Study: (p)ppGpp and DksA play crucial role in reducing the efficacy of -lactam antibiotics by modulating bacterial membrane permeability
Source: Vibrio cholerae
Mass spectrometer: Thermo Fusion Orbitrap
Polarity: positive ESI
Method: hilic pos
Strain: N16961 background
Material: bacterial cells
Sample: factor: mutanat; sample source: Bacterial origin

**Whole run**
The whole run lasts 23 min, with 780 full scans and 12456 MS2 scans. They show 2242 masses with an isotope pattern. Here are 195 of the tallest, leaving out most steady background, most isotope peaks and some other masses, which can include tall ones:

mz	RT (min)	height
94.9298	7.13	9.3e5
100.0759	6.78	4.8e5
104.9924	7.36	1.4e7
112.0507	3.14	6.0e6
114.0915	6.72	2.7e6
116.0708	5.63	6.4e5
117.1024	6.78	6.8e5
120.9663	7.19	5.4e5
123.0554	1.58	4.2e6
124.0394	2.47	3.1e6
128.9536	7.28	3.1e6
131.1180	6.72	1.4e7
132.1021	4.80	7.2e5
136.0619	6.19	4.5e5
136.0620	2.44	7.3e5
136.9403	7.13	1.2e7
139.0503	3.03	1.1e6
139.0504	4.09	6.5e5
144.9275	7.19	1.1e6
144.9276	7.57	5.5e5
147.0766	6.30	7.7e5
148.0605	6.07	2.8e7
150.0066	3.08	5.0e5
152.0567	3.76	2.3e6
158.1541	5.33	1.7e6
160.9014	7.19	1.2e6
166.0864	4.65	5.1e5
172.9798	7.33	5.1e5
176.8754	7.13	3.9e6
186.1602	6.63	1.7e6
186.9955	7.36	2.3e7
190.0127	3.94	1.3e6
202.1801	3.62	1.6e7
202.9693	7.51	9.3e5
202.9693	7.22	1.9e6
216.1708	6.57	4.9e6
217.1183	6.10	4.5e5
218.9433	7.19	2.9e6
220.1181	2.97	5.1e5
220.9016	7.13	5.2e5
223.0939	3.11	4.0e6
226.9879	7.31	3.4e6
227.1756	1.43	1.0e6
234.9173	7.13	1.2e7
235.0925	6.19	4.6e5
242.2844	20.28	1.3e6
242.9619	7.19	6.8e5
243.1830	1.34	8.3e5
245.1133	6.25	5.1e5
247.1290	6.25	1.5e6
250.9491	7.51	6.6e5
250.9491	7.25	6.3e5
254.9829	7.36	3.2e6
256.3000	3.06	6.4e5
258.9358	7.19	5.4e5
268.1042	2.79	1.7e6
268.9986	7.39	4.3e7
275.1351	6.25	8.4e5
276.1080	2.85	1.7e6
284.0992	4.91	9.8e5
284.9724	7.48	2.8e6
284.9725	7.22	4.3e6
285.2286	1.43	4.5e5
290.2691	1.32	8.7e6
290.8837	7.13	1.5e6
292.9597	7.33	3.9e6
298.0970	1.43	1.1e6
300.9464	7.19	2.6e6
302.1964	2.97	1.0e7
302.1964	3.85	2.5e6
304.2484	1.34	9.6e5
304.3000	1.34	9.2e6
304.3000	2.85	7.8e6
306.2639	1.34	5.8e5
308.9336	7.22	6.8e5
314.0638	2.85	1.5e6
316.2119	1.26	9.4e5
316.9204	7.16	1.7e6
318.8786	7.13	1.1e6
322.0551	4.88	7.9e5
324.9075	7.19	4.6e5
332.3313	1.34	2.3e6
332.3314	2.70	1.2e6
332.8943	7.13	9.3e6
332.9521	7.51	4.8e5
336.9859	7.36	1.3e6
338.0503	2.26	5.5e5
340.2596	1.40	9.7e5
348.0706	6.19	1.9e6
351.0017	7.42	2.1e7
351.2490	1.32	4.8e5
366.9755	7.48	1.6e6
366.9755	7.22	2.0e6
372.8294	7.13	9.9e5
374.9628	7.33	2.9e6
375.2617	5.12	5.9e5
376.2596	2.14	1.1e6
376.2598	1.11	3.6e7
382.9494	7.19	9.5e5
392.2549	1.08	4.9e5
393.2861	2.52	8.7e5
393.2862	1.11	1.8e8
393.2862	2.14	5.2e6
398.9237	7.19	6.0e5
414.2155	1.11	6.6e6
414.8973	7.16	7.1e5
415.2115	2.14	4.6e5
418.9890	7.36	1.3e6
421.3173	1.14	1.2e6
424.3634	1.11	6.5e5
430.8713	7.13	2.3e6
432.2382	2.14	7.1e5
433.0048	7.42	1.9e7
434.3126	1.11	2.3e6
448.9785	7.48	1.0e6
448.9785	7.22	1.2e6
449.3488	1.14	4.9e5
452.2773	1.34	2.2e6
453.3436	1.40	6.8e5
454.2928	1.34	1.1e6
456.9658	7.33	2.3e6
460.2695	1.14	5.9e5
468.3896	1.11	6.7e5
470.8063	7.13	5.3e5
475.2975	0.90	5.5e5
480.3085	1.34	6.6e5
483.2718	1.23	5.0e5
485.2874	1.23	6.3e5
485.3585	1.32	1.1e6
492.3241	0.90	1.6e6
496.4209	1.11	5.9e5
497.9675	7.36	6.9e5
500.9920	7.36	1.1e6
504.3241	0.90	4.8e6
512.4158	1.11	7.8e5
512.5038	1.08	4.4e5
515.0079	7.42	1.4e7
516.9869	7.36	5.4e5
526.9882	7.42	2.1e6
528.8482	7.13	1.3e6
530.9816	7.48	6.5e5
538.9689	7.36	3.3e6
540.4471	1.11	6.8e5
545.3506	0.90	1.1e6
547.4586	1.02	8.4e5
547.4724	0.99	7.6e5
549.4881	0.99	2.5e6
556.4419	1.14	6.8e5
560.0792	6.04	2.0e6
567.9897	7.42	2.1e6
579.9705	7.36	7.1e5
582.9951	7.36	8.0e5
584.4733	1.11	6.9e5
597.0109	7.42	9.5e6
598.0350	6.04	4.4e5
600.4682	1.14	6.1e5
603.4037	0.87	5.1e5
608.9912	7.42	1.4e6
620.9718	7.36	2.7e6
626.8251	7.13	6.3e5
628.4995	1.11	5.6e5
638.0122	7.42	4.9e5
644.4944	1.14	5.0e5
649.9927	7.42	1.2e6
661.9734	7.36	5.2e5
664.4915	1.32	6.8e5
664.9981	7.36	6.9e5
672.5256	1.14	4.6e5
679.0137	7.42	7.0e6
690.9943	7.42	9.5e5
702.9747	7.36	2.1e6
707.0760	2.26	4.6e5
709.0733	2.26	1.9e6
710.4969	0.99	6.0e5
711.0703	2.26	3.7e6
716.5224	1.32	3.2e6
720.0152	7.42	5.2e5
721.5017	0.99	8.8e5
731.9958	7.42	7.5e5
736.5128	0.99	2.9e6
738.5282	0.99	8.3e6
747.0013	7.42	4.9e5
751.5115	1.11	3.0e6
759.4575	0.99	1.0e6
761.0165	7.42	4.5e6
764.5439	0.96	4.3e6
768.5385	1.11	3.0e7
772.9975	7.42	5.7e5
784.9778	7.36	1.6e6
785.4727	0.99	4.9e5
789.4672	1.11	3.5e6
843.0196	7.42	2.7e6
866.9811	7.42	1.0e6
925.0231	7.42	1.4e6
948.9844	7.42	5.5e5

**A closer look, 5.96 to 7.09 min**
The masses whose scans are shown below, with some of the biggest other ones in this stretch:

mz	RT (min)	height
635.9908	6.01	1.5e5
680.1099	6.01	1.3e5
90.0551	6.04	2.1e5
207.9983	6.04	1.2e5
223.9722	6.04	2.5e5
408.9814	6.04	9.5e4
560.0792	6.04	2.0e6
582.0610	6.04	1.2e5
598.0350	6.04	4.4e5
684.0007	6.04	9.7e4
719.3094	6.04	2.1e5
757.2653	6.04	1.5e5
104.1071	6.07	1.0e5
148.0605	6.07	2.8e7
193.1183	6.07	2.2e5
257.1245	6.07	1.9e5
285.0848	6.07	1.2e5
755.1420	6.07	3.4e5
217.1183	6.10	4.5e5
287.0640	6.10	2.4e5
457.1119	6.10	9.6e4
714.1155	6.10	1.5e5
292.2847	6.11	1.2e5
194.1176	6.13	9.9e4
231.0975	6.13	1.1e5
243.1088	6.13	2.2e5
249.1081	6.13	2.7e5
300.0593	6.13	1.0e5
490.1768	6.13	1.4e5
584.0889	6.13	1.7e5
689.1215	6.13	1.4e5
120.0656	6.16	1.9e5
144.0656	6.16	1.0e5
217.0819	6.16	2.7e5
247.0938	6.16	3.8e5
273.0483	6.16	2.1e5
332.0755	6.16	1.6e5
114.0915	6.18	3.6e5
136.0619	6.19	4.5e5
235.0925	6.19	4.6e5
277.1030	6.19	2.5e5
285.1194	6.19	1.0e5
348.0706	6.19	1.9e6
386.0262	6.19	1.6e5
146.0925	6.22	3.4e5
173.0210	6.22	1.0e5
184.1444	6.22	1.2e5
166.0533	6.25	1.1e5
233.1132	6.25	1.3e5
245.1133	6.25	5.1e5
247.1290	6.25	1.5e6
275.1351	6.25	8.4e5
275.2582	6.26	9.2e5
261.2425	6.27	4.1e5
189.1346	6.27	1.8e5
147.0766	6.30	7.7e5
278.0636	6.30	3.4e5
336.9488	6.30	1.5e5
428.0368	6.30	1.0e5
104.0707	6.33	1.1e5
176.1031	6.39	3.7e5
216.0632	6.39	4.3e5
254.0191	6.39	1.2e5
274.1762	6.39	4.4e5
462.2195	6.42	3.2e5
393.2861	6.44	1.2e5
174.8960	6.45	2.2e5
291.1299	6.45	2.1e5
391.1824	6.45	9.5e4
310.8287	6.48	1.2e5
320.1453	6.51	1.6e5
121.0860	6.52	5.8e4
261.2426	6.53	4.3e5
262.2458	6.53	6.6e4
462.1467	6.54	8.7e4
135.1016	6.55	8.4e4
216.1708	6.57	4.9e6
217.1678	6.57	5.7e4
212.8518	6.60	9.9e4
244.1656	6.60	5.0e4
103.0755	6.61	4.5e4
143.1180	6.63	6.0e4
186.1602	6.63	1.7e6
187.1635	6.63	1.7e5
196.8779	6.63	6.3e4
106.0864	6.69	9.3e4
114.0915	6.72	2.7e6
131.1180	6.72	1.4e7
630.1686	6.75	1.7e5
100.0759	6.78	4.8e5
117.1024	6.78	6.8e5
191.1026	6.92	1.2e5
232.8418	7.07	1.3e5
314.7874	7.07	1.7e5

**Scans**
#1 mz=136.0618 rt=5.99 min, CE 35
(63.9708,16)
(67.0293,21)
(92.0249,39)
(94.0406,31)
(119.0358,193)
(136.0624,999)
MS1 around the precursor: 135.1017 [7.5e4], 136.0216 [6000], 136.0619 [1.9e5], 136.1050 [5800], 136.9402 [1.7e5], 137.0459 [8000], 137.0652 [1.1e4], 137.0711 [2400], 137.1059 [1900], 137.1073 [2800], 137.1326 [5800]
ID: Ion formula C5H6N5+; adduct and structure open. Possibly formed in the source.
Peak assignments:
- 136.0624 = C5H6N5+ (precursor)
- 119.0358 = C5H3N4+
- 94.0406 = C4H4N3+
- 92.0249 = C4H2N3+
- 67.0293 = C3H3N2+

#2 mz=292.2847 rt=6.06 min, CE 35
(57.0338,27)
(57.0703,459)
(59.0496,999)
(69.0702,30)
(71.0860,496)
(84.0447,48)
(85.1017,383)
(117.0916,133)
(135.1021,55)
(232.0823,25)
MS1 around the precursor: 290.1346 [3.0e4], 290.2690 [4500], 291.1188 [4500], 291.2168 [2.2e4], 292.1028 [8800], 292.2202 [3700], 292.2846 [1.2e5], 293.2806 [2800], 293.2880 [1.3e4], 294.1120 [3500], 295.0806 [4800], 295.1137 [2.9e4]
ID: Likely formula C16H34O3 ([M+NH4]+, ion C16H38NO3+).
Peak assignments:
- 135.1021 = C6H15O3+
- 117.0916 = C6H13O2+
- 85.1017 = C6H13+
- 71.0860 = C5H11+
- 59.0496 = C3H7O+
- 57.0703 = C4H9+

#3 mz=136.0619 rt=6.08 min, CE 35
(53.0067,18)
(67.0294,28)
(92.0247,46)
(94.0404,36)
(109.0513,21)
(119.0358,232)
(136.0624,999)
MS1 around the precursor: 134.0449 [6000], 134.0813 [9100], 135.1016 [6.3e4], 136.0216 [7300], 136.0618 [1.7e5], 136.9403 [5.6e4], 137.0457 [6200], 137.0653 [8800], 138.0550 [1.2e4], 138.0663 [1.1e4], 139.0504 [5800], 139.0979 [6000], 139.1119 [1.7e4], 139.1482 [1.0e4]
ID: Neutral formula C5H5N5 ([M+H]+); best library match Adenine, SMILES Nc1ncnc2nc[nH]c12. Isomers are not excluded. Belongs to Imidazopyrimidines.
Peak assignments:
- 136.0624 = C5H6N5+ (precursor)
- 119.0358 = C5H3N4+
- 109.0513 = C4H5N4+
- 94.0404 = C4H4N3+
- 92.0247 = C4H2N3+
- 67.0294 = C3H3N2+

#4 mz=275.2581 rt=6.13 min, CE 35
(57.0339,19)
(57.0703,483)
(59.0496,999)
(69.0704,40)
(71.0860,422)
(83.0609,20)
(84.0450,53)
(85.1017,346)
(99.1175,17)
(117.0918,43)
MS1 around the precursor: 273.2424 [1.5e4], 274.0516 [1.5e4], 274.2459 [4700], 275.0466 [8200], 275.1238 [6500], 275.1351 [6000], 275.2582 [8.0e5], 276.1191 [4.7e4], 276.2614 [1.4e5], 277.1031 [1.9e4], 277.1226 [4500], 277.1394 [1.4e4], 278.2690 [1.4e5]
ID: Likely formula C16H34O3 ([M+H]+, ion C16H35O3+).
Possible structures for C16H34O3 [M+H]+ (probability):
- 1-(1-decoxypropan-2-yloxy)propan-2-ol, CCCCCCCCCCOCC(C)OCC(C)O (0.11)
- CC(C)CCCC(C)CCOCC(C)OCC(C)O (in silico) (0.08)
- other (0.81)
Peak assignments:
- 117.0918 = C6H13O2+
- 85.1017 = C6H13+
- 71.0860 = C5H11+
- 59.0496 = C3H7O+
- 57.0703 = C4H9+

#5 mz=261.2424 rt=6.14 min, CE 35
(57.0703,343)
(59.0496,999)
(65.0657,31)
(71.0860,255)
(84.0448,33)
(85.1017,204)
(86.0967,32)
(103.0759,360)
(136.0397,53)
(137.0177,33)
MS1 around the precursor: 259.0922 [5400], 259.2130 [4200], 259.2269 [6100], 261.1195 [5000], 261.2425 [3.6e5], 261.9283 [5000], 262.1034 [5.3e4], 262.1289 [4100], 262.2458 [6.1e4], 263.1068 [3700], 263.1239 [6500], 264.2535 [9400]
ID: Likely formula C15H32O3 ([M+H]+, ion C15H33O3+). Class: Organooxygen compounds.
Possible structures for C15H32O3 [M+H]+ (probability):
- 1-[2-(2-methoxyethoxy)ethoxy]decane, CCCCCCCCCCOCCOCCOC (0.45)
- other (0.55)
Peak assignments:
- 103.0759 = C5H11O2+
- 85.1017 = C6H13+
- 71.0860 = C5H11+
- 59.0496 = C3H7O+
- 57.0703 = C4H9+

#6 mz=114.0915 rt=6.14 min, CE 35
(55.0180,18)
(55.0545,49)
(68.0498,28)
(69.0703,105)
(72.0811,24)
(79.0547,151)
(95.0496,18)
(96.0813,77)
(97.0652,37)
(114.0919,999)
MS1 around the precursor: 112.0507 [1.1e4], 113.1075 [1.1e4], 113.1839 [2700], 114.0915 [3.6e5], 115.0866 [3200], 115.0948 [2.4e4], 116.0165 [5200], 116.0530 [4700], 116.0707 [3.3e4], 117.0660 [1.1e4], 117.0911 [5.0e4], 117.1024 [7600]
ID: Ion formula C6H12NO+; adduct and structure open.
Peak assignments:
- 114.0919 = C6H12NO+ (precursor)
- 97.0652 = C6H9O+
- 96.0813 = C6H10N+
- 79.0547 = C6H7+
- 72.0811 = C4H10N+
- 69.0703 = C5H9+
- 68.0498 = C4H6N+
- 55.0545 = C4H7+
- 55.0180 = C3H3O+

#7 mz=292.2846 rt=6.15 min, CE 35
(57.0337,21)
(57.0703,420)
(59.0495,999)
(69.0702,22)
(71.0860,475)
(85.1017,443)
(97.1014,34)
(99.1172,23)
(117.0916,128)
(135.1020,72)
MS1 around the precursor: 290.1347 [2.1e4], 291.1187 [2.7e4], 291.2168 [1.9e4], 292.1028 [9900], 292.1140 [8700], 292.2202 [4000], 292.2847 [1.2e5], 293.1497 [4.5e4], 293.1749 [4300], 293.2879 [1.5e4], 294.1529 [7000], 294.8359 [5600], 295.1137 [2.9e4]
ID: Likely formula C16H34O3 ([M+NH4]+, ion C16H38NO3+).
Peak assignments:
- 135.1020 = C6H15O3+
- 117.0916 = C6H13O2+
- 85.1017 = C6H13+
- 71.0860 = C5H11+
- 59.0495 = C3H7O+
- 57.0703 = C4H9+

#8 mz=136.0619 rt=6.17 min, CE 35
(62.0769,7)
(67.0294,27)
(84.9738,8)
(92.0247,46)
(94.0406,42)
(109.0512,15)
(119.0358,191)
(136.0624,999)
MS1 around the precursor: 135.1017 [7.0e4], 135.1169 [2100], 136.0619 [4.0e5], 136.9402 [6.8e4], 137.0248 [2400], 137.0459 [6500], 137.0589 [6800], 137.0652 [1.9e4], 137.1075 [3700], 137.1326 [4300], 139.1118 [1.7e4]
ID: Ion formula C5H6N5+; adduct and structure open. Class: Imidazopyrimidines.
Peak assignments:
- 136.0624 = C5H6N5+ (precursor)
- 119.0358 = C5H3N4+
- 109.0512 = C4H5N4+
- 94.0406 = C4H4N3+
- 92.0247 = C4H2N3+
- 67.0294 = C3H3N2+

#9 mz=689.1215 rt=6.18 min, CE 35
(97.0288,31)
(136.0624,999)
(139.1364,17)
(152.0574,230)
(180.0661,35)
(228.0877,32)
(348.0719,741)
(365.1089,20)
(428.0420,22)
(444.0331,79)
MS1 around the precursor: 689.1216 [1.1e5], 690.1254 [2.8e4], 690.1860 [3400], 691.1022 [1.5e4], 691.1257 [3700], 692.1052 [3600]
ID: Unknown.

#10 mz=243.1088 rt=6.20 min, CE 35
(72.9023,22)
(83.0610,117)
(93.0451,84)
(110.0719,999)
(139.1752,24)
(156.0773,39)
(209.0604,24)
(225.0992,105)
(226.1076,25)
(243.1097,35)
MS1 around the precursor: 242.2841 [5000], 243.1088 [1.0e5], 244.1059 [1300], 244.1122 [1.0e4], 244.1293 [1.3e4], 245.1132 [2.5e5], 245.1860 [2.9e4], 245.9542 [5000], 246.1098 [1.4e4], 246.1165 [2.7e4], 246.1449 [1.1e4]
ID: Ion formula C9H15N4O4+; adduct and structure open. Class: Carboxylic acids and derivatives.
Peak assignments:
- 243.1097 = C9H15N4O4+ (precursor)
- 225.0992 = C9H13N4O3+
- 110.0719 = C5H8N3+
- 93.0451 = C5H5N2+
- 83.0610 = C4H7N2+

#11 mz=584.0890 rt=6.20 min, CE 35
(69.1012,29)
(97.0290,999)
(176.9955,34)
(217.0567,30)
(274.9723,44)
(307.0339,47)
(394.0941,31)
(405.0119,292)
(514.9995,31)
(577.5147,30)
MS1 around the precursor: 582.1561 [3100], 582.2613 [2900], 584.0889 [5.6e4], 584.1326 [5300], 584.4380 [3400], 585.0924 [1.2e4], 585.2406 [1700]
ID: Tentatively Uridine diphosphate glucose, O=c1nc(O)ccn1C1OC(COP(=O)(O)OP(=O)(O)OC2OC(CO)C(O)C(O)C2O)C(O)C1O or a related isomer (C15H24N2O17P2, [M+NH4]+). Class: Pyrimidine nucleotides.
Peak assignments:
- 405.0119 = C9H15N2O12P2+
- 307.0339 = C9H12N2O8P+
- 97.0290 = C5H5O2+

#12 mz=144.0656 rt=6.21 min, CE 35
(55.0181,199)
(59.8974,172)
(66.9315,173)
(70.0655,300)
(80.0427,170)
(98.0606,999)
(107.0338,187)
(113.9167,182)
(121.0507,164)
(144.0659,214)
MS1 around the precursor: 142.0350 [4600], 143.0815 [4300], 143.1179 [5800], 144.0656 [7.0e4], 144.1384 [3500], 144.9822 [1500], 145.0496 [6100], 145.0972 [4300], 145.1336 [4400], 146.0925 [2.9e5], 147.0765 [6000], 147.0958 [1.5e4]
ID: Ion formula C6H10NO3+; adduct and structure open.
Peak assignments:
- 144.0659 = C6H10NO3+ (precursor)
- 98.0606 = C5H8NO+
- 70.0655 = C4H8N+
- 55.0181 = C3H3O+

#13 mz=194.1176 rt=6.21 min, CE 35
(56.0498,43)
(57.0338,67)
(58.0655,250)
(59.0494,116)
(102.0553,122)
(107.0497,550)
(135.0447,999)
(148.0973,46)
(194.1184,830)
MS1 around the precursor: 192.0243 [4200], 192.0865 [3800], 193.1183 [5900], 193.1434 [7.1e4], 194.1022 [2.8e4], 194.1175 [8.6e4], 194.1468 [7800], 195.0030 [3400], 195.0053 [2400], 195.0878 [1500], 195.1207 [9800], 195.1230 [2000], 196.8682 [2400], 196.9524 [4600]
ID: Likely formula C11H16NO2 ([M]+, ion C11H16NO2+).
Possible structures for C11H16NO2 [M]+ (probability):
- (4-carboxyphenyl)methyl-trimethylazanium, C[N+](C)(C)Cc1ccc(C(=O)O)cc1 (0.55)
- (3-carboxyphenyl)methyl-trimethylazanium, C[N+](C)(C)Cc1cccc(C(=O)O)c1 (0.06)
- other (0.39)
Peak assignments:
- 194.1184 = C11H16NO2+ (precursor)
- 135.0447 = C8H7O2+
- 107.0497 = C7H7O+
- 102.0553 = C4H8NO2+
- 59.0494 = C3H7O+
- 58.0655 = C3H8N+
- 57.0338 = C3H5O+
- 56.0498 = C3H6N+

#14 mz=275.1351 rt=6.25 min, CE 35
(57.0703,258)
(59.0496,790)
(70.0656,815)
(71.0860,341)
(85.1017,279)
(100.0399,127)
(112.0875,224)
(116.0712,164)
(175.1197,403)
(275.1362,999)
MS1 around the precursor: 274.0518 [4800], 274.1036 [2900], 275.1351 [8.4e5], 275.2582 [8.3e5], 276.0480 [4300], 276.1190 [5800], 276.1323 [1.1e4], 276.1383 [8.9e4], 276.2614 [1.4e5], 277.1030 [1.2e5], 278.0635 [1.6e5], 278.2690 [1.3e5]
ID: Likely formula C10H18N4O5 ([M+H]+, ion C10H19N4O5+). Class: Carboxylic acids and derivatives.
Peak assignments:
- 275.1362 = C10H19N4O5+ (precursor)
- 175.1197 = C6H15N4O2+
- 116.0712 = C5H10NO2+
- 112.0875 = C5H10N3+
- 100.0399 = C4H6NO2+
- 85.1017 = C6H13+
- 71.0860 = C5H11+
- 70.0656 = C4H8N+
- 59.0496 = C3H7O+
- 57.0703 = C4H9+

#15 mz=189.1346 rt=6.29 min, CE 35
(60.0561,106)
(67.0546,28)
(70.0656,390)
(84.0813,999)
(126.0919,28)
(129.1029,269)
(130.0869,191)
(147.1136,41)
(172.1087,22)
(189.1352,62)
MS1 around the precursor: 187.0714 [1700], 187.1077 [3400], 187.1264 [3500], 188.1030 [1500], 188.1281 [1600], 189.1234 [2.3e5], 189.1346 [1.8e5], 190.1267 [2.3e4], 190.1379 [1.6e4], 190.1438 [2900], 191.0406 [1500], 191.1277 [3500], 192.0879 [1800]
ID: Ion formula C7H17N4O2+; adduct and structure open. Class: Carboxylic acids and derivatives.
Peak assignments:
- 189.1352 = C7H17N4O2+ (precursor)
- 147.1136 = C6H15N2O2+
- 130.0869 = C6H12NO2+
- 129.1029 = C6H13N2O+
- 84.0813 = C5H10N+
- 70.0656 = C4H8N+

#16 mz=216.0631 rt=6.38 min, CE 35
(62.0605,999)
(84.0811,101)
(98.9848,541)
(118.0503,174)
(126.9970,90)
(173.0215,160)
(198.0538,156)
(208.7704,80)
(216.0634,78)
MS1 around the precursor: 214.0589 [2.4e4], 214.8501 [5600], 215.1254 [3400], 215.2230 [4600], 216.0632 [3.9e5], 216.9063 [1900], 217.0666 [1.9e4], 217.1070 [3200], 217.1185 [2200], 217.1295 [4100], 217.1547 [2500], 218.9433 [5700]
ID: [M+H]+ of C5H14NO6P, probably glycerol-3-phosphoethanolamine, NCCOP(=O)(O)OCC(O)CO. Class: Glycerophospholipids.
Possible structures for C5H14NO6P [M+H]+ (probability):
- glycerol-3-phosphoethanolamine, NCCOP(=O)(O)OCC(O)CO (0.85)
- other (0.15)
Peak assignments:
- 216.0634 = C5H15NO6P+ (precursor)
- 198.0538 = C5H13NO5P+
- 173.0215 = C3H10O6P+
- 118.0503 = C4H8NO3+
- 98.9848 = H4O4P+
- 84.0811 = C5H10N+
- 62.0605 = C2H8NO+

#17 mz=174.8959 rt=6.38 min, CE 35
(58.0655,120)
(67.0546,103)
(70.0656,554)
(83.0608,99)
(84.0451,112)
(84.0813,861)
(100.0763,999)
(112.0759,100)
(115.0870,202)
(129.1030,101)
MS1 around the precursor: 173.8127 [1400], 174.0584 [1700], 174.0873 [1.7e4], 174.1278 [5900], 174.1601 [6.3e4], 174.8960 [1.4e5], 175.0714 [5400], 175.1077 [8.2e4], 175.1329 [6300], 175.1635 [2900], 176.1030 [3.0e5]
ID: No annotation. The spectrum may be mixed.

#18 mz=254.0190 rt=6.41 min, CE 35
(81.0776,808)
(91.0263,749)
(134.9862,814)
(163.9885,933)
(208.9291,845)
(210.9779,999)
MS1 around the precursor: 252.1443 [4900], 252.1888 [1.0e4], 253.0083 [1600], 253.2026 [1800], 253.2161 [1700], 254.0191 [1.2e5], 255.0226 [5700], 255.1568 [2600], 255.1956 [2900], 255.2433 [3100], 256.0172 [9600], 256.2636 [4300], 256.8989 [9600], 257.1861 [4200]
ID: Comes out with scan 16, and the two masses fit one molecule, C5H14NO6P, as [M+H]+ there and [M+K]+ here. [M+K]+ of C5H14NO6P, probably glycerol-3-phosphoethanolamine, NCCOP(=O)(O)OCC(O)CO. Class: Glycerophospholipids. Another ion of the same compound would help confirm this.
Peak assignments:
- 210.9779 = C3H9KO6P+
- 163.9885 = C2H8KNO3P+

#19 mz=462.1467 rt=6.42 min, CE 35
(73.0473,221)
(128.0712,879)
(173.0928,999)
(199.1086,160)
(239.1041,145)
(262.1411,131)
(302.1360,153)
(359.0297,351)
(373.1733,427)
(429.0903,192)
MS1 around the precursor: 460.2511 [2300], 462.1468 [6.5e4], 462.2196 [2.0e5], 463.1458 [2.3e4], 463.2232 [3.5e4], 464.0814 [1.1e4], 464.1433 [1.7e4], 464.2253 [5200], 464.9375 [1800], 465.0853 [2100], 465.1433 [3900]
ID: Reads as siloxane background ion. The spectrum may be mixed.

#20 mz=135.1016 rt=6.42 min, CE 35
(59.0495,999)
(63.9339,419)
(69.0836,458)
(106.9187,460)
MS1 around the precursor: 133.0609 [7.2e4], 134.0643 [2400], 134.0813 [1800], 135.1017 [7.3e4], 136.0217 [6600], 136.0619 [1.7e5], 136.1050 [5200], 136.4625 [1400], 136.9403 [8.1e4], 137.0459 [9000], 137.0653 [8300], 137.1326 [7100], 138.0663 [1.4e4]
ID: Likely formula C6H14O3 ([M+H]+, ion C6H15O3+). Some main peaks are unassigned, so the spectrum may be mixed.

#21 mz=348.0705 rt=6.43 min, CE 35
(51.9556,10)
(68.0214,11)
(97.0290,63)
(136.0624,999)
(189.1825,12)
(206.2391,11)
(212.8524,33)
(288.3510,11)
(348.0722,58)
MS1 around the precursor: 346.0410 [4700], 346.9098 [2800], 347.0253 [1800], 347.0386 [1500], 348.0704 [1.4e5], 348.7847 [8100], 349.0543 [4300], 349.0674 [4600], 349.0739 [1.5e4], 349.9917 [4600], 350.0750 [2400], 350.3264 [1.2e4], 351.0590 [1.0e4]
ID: [M+H]+ of C10H14N5O7P, probably adenosine 5'-monophosphate, Nc1ncnc2c1ncn2C1OC(COP(=O)(O)O)C(O)C1O. Class: Purine nucleotides.
Possible structures for C10H14N5O7P [M+H]+ (probability):
- adenosine 5'-monophosphate, Nc1ncnc2c1ncn2C1OC(COP(=O)(O)O)C(O)C1O (0.82)
- other (0.18)
Peak assignments:
- 348.0722 = C10H15N5O7P+ (precursor)
- 136.0624 = C5H6N5+ protonated adenine
- 97.0290 = C5H5O2+

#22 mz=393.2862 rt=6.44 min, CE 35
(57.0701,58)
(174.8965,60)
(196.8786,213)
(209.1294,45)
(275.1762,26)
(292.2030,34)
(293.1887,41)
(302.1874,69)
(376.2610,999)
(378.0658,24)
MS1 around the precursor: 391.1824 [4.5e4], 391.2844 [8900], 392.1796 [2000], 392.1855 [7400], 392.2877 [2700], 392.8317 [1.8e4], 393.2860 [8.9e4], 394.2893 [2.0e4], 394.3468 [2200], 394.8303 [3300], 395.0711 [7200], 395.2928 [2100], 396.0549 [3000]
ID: Tentatively CC(C)(C)C(=O)Nc1cc(NC(=O)C(C)(C)C)cc(NC(=O)C(C)(C)C)c1 or a related isomer (C21H33N3O3, [M+NH4]+). Class: Benzene and substituted derivatives.
Possible structures for C21H33N3O3 [M+NH4]+ (probability):
- CC(C)(C)C(=O)Nc1cc(NC(=O)C(C)(C)C)cc(NC(=O)C(C)(C)C)c1 (0.36)
- other (0.64)
Peak assignments:
- 376.2610 = C21H34N3O3+
- 293.1887 = C16H25N2O3+
- 209.1294 = C11H17N2O2+
- 57.0701 = C4H9+

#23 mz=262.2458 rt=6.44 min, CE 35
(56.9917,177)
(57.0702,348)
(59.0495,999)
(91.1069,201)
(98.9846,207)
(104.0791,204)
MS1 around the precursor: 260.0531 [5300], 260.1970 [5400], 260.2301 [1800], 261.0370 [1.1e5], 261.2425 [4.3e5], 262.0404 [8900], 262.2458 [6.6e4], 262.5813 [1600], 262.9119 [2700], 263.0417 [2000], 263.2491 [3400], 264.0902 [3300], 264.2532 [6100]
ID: Tentatively 1-[2-(2-methoxyethoxy)ethoxy]decane, CCCCCCCCCCOCCOCCOC or a related isomer (C15H32O3, [M+H]+). Class: Organooxygen compounds. The selected precursor is its M+1 isotope peak.

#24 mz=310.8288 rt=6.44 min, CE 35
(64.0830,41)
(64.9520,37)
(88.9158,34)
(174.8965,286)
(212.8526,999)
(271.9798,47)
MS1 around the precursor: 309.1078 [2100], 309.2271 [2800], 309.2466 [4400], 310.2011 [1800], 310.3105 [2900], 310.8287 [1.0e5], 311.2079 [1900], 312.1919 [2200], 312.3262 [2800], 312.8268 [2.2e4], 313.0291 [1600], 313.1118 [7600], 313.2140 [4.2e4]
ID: Reads as inorganic or metal-containing ion.

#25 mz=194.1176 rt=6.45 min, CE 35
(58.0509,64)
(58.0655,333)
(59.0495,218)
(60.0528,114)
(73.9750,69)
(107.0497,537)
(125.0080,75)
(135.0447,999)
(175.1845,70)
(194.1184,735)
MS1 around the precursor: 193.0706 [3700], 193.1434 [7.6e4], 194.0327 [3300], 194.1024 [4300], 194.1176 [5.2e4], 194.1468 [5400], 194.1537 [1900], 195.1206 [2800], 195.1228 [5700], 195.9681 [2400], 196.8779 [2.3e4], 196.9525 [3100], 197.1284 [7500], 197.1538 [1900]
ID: Likely formula C11H16NO2 ([M]+, ion C11H16NO2+).
Possible structures for C11H16NO2 [M]+ (probability):
- (4-carboxyphenyl)methyl-trimethylazanium, C[N+](C)(C)Cc1ccc(C(=O)O)cc1 (0.55)
- (3-carboxyphenyl)methyl-trimethylazanium, C[N+](C)(C)Cc1cccc(C(=O)O)c1 (0.06)
- other (0.39)
Peak assignments:
- 194.1184 = C11H16NO2+ (precursor)
- 135.0447 = C8H7O2+
- 107.0497 = C7H7O+
- 59.0495 = C3H7O+
- 58.0655 = C3H8N+

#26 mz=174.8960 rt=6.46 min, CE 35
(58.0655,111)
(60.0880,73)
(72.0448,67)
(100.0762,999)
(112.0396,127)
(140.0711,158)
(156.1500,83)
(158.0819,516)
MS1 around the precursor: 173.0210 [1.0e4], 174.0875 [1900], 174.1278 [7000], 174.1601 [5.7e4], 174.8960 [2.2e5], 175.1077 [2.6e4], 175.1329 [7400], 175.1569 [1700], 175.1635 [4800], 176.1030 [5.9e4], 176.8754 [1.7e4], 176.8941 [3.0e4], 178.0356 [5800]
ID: No confident match or formula.

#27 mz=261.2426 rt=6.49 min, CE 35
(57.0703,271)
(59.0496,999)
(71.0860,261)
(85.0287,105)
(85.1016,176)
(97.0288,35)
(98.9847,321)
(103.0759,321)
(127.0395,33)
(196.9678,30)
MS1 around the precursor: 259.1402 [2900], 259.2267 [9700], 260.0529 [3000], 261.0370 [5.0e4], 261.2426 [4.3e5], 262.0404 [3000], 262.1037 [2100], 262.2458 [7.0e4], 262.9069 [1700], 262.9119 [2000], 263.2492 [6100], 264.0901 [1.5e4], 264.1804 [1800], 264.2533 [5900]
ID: Tentatively 1-[2-(2-methoxyethoxy)ethoxy]decane, CCCCCCCCCCOCCOCCOC or a related isomer (C15H32O3, [M+H]+). Class: Organooxygen compounds.
Peak assignments:
- 103.0759 = C5H11O2+
- 85.1016 = C6H13+
- 71.0860 = C5H11+
- 59.0496 = C3H7O+
- 57.0703 = C4H9+

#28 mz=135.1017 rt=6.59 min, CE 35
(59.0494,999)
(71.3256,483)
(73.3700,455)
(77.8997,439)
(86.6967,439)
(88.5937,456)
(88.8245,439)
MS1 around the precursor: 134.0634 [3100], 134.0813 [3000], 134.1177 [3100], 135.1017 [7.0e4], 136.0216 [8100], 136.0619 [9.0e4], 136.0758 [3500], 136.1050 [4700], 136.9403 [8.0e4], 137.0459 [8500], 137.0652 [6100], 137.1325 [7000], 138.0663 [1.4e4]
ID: Ion formula C6H15O3+; adduct and structure open. This scan alone may not settle the call. Some main peaks are unassigned, so the spectrum may be mixed.

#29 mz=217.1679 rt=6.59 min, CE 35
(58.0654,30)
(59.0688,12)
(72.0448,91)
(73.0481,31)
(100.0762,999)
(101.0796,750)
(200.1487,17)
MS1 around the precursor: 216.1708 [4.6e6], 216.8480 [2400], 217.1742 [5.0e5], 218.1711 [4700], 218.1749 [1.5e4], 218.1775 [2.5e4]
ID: Unassigned. The spectrum may be mixed.

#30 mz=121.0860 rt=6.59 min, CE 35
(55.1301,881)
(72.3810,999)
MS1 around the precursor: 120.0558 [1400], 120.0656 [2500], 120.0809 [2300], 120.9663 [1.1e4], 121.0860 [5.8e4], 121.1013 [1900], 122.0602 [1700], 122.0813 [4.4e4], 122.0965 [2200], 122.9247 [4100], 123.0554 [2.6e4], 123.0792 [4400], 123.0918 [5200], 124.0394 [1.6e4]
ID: Ion formula probably C5H13O3+. This scan alone may not settle the call. Some main peaks are unassigned, so the spectrum may be mixed.

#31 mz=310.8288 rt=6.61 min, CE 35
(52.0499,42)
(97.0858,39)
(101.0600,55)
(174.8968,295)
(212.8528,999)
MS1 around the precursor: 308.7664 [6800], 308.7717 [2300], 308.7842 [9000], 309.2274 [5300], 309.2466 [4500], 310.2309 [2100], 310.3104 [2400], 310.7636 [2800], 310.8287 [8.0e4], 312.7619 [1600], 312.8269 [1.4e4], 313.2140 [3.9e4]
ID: Reads as inorganic or metal-containing ion. This scan alone may not settle the call.

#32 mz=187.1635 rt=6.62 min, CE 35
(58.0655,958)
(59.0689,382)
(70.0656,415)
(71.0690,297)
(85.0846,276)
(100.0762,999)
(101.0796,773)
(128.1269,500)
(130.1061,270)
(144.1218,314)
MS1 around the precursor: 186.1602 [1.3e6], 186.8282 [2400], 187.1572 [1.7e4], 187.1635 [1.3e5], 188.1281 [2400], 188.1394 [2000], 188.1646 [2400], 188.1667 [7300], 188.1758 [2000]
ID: Likely formula C9H19N3O ([M+H]+, ion C9H20N3O+). The selected precursor is its M+1 isotope peak.

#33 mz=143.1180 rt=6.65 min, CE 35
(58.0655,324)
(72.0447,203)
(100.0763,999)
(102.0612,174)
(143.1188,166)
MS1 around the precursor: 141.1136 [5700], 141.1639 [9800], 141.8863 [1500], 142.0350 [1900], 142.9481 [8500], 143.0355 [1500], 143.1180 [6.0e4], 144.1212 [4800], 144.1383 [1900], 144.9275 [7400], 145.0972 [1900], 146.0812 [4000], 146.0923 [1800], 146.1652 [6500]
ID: Likely formula C7H14N2O ([M+H]+, ion C7H15N2O+).
Possible structures for C7H14N2O [M+H]+ (probability):
- N-[3-(aziridin-1-yl)propyl]acetamide, CC(=O)NCCCN1CC1 (in silico) (0.07)
- 1-(2-methyl-1,3-diazinan-4-yl)ethanone, CC(=O)C1CCNC(C)N1 (0.03)
- other (0.90)
Peak assignments:
- 143.1188 = C7H15N2O+ (precursor)
- 100.0763 = C5H10NO+
- 72.0447 = C3H6NO+
- 58.0655 = C3H8N+

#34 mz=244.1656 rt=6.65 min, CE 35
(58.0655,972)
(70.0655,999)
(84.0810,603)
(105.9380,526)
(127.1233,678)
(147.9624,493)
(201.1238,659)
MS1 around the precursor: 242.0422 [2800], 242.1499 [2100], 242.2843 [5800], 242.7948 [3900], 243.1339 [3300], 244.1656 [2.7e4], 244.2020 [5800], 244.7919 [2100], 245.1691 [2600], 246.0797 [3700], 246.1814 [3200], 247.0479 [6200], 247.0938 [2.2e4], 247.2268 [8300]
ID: Ion formula probably C11H22N3O3+.
Peak assignments:
- 201.1238 = C9H17N2O3+
- 127.1233 = C7H15N2+
- 84.0810 = C5H10N+
- 70.0655 = C4H8N+
- 58.0655 = C3H8N+

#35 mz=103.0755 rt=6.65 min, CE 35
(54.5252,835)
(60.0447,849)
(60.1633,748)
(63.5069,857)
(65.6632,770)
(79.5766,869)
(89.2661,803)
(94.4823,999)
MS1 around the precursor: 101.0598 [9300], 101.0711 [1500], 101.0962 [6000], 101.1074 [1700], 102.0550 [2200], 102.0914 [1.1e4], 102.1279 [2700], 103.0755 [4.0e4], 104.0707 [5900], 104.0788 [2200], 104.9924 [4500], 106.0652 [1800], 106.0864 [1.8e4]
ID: Ion formula C5H11O2+; adduct and structure open. This scan alone may not settle the call. Some main peaks are unassigned, so the spectrum may be mixed.

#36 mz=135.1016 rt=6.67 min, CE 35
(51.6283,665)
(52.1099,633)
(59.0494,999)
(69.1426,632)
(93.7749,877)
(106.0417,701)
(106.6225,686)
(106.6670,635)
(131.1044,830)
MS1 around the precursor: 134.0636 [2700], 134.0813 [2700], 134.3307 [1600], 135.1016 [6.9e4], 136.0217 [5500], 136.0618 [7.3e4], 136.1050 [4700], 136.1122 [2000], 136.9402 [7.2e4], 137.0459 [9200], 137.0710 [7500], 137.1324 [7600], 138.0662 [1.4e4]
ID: Likely formula C6H14O3 ([M+H]+, ion C6H15O3+). Some main peaks are unassigned, so the spectrum may be mixed.

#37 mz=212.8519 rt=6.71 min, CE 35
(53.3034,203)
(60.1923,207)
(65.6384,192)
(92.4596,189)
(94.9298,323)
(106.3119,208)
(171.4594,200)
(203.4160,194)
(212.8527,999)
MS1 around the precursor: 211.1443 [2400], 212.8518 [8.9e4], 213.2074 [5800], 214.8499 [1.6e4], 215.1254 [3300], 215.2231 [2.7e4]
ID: Reads as inorganic or metal-containing ion. This scan alone may not settle the call.

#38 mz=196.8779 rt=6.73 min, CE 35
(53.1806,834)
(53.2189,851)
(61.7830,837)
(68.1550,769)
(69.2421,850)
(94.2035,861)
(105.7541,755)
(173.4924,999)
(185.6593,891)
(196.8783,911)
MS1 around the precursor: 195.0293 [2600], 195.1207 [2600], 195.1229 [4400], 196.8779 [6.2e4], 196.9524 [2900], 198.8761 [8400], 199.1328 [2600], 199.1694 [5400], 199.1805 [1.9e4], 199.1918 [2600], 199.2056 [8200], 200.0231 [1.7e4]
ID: Reads as inorganic or metal-containing ion. This scan alone may not settle the call.

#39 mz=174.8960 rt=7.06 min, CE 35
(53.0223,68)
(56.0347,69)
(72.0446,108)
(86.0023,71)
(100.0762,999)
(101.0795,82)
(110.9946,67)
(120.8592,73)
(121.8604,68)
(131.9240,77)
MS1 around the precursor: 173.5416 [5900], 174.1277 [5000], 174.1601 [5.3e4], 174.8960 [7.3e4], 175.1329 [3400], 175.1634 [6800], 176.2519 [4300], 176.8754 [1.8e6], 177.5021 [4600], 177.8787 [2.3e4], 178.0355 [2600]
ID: Unknown.

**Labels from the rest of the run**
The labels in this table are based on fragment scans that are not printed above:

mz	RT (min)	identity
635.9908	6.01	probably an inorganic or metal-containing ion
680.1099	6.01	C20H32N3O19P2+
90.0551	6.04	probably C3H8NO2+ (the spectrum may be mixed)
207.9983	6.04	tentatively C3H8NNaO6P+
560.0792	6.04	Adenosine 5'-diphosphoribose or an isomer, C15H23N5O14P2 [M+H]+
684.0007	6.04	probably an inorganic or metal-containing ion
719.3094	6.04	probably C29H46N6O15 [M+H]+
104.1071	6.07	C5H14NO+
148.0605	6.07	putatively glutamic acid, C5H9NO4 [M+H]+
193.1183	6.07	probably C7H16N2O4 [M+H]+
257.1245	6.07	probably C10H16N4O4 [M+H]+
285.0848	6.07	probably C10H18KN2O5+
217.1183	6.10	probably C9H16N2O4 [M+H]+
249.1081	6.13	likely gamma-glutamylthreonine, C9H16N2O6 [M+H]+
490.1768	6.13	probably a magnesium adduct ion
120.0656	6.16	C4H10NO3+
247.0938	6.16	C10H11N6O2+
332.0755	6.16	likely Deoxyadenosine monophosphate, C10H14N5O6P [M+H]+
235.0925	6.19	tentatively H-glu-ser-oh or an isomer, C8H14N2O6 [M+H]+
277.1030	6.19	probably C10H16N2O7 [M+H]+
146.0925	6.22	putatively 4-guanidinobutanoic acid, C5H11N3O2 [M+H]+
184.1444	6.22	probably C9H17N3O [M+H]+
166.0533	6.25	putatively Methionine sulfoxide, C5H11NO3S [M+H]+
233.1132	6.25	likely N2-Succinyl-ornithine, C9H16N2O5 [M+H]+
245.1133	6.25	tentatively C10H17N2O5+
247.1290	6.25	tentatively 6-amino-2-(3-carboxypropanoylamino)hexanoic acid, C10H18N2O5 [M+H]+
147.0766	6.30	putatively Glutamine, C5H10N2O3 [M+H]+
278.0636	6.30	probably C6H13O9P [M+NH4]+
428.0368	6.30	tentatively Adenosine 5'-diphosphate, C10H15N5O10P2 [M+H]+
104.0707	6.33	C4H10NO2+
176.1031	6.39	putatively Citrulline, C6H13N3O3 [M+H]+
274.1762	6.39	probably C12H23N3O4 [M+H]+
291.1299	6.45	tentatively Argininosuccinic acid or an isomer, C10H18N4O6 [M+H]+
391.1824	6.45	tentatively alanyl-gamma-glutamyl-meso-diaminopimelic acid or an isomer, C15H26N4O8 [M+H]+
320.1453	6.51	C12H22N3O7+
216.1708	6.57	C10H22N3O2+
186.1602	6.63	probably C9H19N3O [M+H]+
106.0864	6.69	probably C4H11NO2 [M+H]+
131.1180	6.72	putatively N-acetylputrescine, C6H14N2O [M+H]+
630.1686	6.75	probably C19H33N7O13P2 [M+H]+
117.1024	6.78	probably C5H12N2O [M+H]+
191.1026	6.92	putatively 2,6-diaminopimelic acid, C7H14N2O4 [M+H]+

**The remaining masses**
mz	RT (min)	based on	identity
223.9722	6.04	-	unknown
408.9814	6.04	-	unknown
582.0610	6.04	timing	probably [M+Na]+ of the molecule that gives 560.0792 (Adenosine 5'-diphosphoribose or an isomer)
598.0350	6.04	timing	probably [M+K]+ of the molecule that gives 560.0792 (Adenosine 5'-diphosphoribose or an isomer)
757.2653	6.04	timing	probably [M+K]+ of the molecule that gives 719.3094 (C29H46N6O15)
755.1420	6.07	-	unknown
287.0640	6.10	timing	probably [M+K]+ of the molecule that gives 249.1081 (likely gamma-glutamylthreonine)
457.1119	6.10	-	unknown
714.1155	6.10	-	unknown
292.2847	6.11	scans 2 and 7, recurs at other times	probably C16H34O3 [M+NH4]+ (perhaps background, or a peak's tail)
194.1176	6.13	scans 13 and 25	probably C11H16NO2 [M]+
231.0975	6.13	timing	probably [M+H-H2O]+ of the molecule that gives 249.1081 (likely gamma-glutamylthreonine)
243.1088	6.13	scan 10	C9H15N4O4+
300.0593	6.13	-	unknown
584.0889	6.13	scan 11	tentatively Uridine diphosphate glucose or an isomer, C15H24N2O17P2 [M+NH4]+
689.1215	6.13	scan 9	unknown
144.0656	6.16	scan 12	C6H10NO3+
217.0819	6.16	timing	probably [M+H-H2O]+ of the molecule that gives 235.0925 (tentatively H-glu-ser-oh or an isomer)
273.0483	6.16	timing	probably [M+K]+ of the molecule that gives 235.0925 (tentatively H-glu-ser-oh or an isomer)
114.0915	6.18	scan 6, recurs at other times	C6H12NO+ (perhaps background, or a peak's tail)
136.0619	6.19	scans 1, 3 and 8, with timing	putatively Adenine, C5H5N5 [M+H]+, though it may just be an in-source fragment of the molecule that gives 348.0706 (likely adenosine 5'-monophosphate)
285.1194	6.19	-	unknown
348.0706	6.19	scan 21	likely adenosine 5'-monophosphate, C10H14N5O7P [M+H]+
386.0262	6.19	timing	probably [M+K]+ of the molecule that gives 348.0706 (likely adenosine 5'-monophosphate)
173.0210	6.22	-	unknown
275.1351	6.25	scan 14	probably C10H18N4O5 [M+H]+
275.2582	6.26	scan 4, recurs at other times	probably C16H34O3 [M+H]+ (perhaps background, or a peak's tail)
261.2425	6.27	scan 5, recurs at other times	probably C15H32O3 [M+H]+ (perhaps background, or a peak's tail)
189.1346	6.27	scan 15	C7H17N4O2+
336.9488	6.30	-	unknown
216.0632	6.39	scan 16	likely glycerol-3-phosphoethanolamine, C5H14NO6P [M+H]+
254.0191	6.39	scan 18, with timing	probably [M+K]+ of the molecule that gives 216.0632 (likely glycerol-3-phosphoethanolamine)
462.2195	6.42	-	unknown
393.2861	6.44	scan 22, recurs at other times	tentatively CC(C)(C)C(=O)Nc1cc(NC(=O)C(C)(C)C)cc(NC(=O)C(C)(C)C)c1 or an isomer, C21H33N3O3 [M+NH4]+, usually a lab contaminant (perhaps background, or a peak's tail)
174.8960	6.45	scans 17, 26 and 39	unknown
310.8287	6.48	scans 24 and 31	probably an inorganic or metal-containing ion
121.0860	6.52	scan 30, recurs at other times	tentatively C5H13O3+ (the spectrum may be mixed) (perhaps background, or a peak's tail)
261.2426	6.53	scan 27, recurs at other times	tentatively 1-[2-(2-methoxyethoxy)ethoxy]decane or an isomer, C15H32O3 [M+H]+, usually a lab contaminant (perhaps background, or a peak's tail)
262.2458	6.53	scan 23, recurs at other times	perhaps an isotope peak of C15H33O3+ (perhaps background, or a peak's tail)
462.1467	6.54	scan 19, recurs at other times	probably a siloxane background ion (perhaps background, or a peak's tail)
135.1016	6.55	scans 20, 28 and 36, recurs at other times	probably C6H14O3 [M+H]+ (the spectrum may be mixed) (perhaps background, or a peak's tail)
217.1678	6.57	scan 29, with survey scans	probably an isotope peak of 216.1708
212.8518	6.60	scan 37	probably an inorganic or metal-containing ion
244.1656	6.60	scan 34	tentatively C11H22N3O3+
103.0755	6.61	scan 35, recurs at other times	probably C5H11O2+ (the spectrum may be mixed) (perhaps background, or a peak's tail)
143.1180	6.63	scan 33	probably C7H14N2O [M+H]+
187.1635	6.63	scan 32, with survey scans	probably an isotope peak of 186.1602
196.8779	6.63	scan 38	probably an inorganic or metal-containing ion
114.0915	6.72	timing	probably [M+H-NH3]+ of the molecule that gives 131.1180 (putatively N-acetylputrescine)
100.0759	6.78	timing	probably [M+H-NH3]+ of the molecule that gives 117.1024 (C5H12N2O)
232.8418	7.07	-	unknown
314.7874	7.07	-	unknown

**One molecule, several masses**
- At 6.04 min, 3 masses probably come from one molecule, Adenosine 5'-diphosphoribose or an isomer (C15H23N5O14P2): 560.0792 [M+H]+, 582.0610 [M+Na]+ and 598.0350 [M+K]+.
- At 6.04 min, 2 masses probably come from one molecule, C29H46N6O15: 719.3094 [M+H]+ and 757.2653 [M+K]+.
- At 6.13 min, 3 masses probably come from one molecule, likely gamma-glutamylthreonine (C9H16N2O6): 249.1081 [M+H]+, 287.0640 [M+K]+ and 231.0975 [M+H-H2O]+.
- At 6.19 min, 2 masses probably come from one molecule, likely adenosine 5'-monophosphate (C10H14N5O7P): 348.0706 [M+H]+ and 386.0262 [M+K]+.
- At 6.19 min, 3 masses probably come from one molecule, tentatively H-glu-ser-oh or an isomer (C8H14N2O6): 235.0925 [M+H]+, 273.0483 [M+K]+ and 217.0819 [M+H-H2O]+.
- At 6.39 min, 2 masses probably come from one molecule, likely glycerol-3-phosphoethanolamine (C5H14NO6P): 216.0632 [M+H]+ and 254.0191 [M+K]+.
- At 6.72 min, 2 masses probably come from one molecule, putatively N-acetylputrescine (C6H14N2O): 131.1180 [M+H]+ and 114.0915 [M+H-NH3]+.
- At 6.78 min, 2 masses probably come from one molecule, C5H12N2O: 117.1024 [M+H]+ and 100.0759 [M+H-NH3]+.